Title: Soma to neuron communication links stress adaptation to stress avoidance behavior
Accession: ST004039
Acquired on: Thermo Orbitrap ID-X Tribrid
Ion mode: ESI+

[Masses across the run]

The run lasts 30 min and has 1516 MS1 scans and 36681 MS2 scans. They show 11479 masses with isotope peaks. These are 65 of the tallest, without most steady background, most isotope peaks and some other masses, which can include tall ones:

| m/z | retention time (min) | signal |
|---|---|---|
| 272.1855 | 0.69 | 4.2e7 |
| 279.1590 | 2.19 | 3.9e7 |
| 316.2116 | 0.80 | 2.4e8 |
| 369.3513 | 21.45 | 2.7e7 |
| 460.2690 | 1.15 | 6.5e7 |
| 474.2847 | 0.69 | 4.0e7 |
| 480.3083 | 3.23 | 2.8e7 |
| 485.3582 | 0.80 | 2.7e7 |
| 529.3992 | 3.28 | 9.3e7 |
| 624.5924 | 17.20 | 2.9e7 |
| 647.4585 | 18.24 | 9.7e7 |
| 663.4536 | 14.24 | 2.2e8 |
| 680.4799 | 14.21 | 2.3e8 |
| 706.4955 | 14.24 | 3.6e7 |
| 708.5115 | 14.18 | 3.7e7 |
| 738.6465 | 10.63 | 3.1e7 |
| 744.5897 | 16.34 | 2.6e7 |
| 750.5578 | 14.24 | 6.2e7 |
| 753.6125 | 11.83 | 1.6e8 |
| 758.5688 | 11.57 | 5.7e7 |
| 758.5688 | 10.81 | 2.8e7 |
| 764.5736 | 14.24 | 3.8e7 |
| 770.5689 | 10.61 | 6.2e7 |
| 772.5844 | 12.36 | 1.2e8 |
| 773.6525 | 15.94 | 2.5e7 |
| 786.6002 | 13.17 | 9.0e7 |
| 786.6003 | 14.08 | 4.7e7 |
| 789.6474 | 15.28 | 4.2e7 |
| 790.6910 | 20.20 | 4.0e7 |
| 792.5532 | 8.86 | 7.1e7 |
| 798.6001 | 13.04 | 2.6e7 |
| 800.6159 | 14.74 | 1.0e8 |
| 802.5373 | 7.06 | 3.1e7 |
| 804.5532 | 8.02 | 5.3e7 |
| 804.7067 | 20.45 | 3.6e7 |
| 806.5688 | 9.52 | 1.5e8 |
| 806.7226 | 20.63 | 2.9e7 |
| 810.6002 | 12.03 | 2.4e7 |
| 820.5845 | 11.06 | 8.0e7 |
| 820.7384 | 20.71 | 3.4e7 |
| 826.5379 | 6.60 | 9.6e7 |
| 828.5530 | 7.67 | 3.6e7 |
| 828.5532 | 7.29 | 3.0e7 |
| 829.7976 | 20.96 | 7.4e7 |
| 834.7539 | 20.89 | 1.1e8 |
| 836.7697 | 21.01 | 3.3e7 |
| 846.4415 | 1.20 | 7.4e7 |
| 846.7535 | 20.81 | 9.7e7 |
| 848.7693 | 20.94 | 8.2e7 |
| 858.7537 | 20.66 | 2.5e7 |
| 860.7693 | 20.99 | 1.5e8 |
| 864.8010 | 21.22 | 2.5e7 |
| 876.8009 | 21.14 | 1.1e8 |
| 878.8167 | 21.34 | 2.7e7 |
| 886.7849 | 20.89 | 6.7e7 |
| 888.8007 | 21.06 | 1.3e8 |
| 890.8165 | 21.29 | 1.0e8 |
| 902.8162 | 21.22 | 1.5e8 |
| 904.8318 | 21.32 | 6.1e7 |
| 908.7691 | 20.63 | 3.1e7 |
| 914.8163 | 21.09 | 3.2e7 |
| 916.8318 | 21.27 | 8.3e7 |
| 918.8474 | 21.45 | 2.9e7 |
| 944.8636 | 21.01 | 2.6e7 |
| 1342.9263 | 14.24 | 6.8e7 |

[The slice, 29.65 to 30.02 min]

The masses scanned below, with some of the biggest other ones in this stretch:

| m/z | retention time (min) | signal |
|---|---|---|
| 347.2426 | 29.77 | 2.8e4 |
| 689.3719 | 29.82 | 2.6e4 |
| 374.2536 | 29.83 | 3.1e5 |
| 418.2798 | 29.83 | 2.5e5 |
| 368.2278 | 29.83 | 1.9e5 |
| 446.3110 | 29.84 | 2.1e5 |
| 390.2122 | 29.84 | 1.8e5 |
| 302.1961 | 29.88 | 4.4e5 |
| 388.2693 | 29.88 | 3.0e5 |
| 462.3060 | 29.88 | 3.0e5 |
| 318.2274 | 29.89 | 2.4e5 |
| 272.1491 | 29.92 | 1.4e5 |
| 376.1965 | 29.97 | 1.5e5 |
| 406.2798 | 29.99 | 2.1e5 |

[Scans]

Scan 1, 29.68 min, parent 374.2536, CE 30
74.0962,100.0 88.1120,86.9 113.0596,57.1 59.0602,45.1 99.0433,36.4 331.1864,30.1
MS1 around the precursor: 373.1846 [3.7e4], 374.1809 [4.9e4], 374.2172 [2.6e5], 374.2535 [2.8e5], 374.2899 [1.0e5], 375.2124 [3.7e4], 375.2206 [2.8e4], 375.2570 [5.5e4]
Ion formula probably C19H36NO6+. A better scan would help confirm this. The spectrum may be mixed.
Peaks: m/z 74.0962 C4H12N+; m/z 88.1120 C5H14N+; m/z 99.0433 C5H7O2+; m/z 113.0596 C6H9O2+

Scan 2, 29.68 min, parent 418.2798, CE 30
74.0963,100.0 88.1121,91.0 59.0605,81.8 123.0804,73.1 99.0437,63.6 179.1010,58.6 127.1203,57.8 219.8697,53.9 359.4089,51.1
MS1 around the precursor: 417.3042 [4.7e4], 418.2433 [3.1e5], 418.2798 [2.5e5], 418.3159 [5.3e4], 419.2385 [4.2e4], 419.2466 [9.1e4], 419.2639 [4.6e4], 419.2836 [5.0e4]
Ion formula probably C21H40NO7+. A better scan would help confirm this. The spectrum may be mixed.
Peaks: m/z 74.0963 C4H12N+; m/z 88.1121 C5H14N+; m/z 99.0437 C5H7O2+; m/z 123.0804 C8H11O+

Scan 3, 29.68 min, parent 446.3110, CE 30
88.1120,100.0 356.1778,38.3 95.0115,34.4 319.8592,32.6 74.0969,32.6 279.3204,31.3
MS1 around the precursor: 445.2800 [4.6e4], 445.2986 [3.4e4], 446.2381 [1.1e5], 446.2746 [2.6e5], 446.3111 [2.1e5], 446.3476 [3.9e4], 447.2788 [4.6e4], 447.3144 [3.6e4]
Ion formula probably C23H44NO7+. A better scan would help confirm this. The spectrum may be mixed.

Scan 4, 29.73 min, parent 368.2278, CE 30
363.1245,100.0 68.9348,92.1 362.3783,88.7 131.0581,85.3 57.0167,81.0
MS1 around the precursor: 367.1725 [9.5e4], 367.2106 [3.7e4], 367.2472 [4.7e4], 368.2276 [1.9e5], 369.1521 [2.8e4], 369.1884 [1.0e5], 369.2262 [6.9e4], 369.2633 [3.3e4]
Ion formula probably C16H34NO8+. Another ion of the same compound would help confirm this. Some main peaks are unassigned, so the spectrum may be mixed.

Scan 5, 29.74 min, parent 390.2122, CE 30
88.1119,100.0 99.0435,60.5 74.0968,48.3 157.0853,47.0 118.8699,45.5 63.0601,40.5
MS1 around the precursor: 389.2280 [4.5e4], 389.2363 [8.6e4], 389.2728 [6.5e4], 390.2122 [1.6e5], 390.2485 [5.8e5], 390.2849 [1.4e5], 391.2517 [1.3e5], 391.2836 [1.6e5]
Ion formula probably C18H32NO8+. A better scan would help confirm this. The spectrum may be mixed.
Peaks: m/z 74.0968 C4H12N+; m/z 88.1119 C5H14N+; m/z 99.0435 C5H7O2+; m/z 157.0853 C8H13O3+

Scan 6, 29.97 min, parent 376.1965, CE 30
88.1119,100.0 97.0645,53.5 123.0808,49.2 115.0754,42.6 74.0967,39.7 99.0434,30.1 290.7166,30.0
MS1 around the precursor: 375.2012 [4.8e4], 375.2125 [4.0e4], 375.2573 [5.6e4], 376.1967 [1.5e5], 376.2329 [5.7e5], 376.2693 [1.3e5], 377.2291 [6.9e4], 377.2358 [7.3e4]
Ion formula probably C17H30NO8+. A better scan would help confirm this. The spectrum may be mixed.
Peaks: m/z 97.0645 C6H9O+; m/z 99.0434 C5H7O2+; m/z 115.0754 C6H11O2+; m/z 123.0808 C8H11O+

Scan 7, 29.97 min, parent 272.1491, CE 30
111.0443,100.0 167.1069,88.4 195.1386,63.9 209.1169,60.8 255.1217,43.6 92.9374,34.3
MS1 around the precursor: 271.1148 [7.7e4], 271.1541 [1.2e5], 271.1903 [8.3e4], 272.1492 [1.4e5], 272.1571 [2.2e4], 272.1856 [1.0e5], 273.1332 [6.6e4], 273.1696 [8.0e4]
Ion formula probably C13H22NO5+.
Peaks: m/z 111.0443 C6H7O2+ (C7H15NO3 lost); m/z 167.1069 C10H15O2+ (C3H7NO3 lost); m/z 209.1169 C12H17O3+ (CH5NO2 lost); m/z 255.1217 C13H19O5+ (NH3 lost)

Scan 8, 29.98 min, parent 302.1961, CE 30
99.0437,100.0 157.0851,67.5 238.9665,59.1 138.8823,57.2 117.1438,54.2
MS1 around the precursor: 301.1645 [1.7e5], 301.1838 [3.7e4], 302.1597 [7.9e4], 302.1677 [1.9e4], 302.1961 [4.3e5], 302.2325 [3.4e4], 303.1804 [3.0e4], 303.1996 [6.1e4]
The ion is C15H28NO5+. Some main peaks are unassigned, so the spectrum may be mixed.

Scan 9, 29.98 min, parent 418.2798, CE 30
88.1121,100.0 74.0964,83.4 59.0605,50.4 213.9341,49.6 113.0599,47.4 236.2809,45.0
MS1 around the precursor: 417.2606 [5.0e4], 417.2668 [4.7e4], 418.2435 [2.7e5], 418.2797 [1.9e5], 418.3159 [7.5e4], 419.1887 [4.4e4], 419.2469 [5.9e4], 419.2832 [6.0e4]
Ion formula probably C21H40NO7+. A better scan would help confirm this. The spectrum may be mixed.
Peaks: m/z 74.0964 C4H12N+; m/z 88.1121 C5H14N+; m/z 113.0599 C6H9O2+

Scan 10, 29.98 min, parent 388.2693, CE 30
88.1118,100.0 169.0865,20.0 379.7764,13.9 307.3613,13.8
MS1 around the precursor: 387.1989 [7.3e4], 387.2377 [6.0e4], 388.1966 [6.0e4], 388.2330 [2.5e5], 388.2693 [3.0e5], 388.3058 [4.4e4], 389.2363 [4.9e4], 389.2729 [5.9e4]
Ion formula probably C20H38NO6+. The spectrum may be mixed.
Peaks: m/z 88.1118 C5H14N+; m/z 169.0865 C9H13O3+

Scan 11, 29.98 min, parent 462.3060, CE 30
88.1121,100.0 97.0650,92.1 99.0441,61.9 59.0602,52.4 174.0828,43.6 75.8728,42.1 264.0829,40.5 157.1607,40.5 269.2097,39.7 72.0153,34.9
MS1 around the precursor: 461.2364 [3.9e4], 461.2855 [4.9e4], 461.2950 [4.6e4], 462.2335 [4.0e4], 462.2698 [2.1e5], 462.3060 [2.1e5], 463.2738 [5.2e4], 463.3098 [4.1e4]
Ion formula probably C23H44NO8+. Another ion of the same compound would help confirm this. The spectrum may be mixed.
Peaks: m/z 88.1121 C5H14N+; m/z 97.0650 C6H9O+; m/z 99.0441 C5H7O2+; m/z 269.2097 C16H29O3+ (C7H15NO5 lost)

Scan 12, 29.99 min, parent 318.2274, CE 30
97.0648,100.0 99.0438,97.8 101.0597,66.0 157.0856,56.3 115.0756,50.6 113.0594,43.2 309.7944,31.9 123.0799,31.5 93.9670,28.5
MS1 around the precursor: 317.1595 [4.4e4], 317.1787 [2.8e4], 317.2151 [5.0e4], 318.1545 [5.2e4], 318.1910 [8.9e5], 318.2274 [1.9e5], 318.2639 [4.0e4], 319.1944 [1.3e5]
Ion formula probably C16H32NO5+. The spectrum may be mixed.
Peaks: m/z 97.0648 C6H9O+; m/z 99.0438 C5H7O2+; m/z 101.0597 C5H9O2+; m/z 113.0594 C6H9O2+; m/z 115.0756 C6H11O2+; m/z 123.0799 C8H11O+; m/z 157.0856 C8H13O3+ (C8H19NO2 lost)

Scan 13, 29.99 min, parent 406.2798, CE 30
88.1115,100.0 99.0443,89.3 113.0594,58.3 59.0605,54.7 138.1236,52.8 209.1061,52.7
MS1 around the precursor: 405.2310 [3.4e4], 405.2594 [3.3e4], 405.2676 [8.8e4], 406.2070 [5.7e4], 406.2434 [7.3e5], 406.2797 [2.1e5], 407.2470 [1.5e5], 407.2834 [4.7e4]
Ion formula probably C20H40NO7+. The spectrum may be mixed.
Peaks: m/z 88.1115 C5H14N+; m/z 99.0443 C5H7O2+; m/z 113.0594 C6H9O2+

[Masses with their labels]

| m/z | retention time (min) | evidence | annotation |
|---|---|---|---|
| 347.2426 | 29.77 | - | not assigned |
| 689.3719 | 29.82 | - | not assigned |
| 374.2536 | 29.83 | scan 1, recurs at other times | tentatively C19H36NO6+ (the spectrum may be mixed) (perhaps background, or a peak's tail) |
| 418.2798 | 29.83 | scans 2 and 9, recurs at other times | tentatively C21H40NO7+ (the spectrum may be mixed) (perhaps background, or a peak's tail) |
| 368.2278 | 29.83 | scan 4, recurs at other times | tentatively C16H34NO8+ (the spectrum may be mixed) (perhaps background, or a peak's tail) |
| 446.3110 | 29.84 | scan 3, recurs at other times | tentatively C23H44NO7+ (the spectrum may be mixed) (perhaps background, or a peak's tail) |
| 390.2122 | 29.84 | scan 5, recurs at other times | tentatively C18H32NO8+ (the spectrum may be mixed) (perhaps background, or a peak's tail) |
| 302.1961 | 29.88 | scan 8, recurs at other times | probably C15H28NO5+ (the spectrum may be mixed) (perhaps background, or a peak's tail) |
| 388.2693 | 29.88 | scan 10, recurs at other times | tentatively C20H38NO6+ (the spectrum may be mixed) (perhaps background, or a peak's tail) |
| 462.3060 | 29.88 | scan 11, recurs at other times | tentatively C23H44NO8+ (the spectrum may be mixed) (perhaps background, or a peak's tail) |
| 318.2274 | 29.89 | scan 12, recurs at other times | tentatively C16H32NO5+ (the spectrum may be mixed) (perhaps background, or a peak's tail) |
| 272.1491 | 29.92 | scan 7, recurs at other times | tentatively C13H22NO5+ (perhaps background, or a peak's tail) |
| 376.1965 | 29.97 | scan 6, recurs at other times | tentatively C17H30NO8+ (the spectrum may be mixed) (perhaps background, or a peak's tail) |
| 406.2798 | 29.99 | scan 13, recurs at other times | tentatively C20H40NO7+ (the spectrum may be mixed) (perhaps background, or a peak's tail) |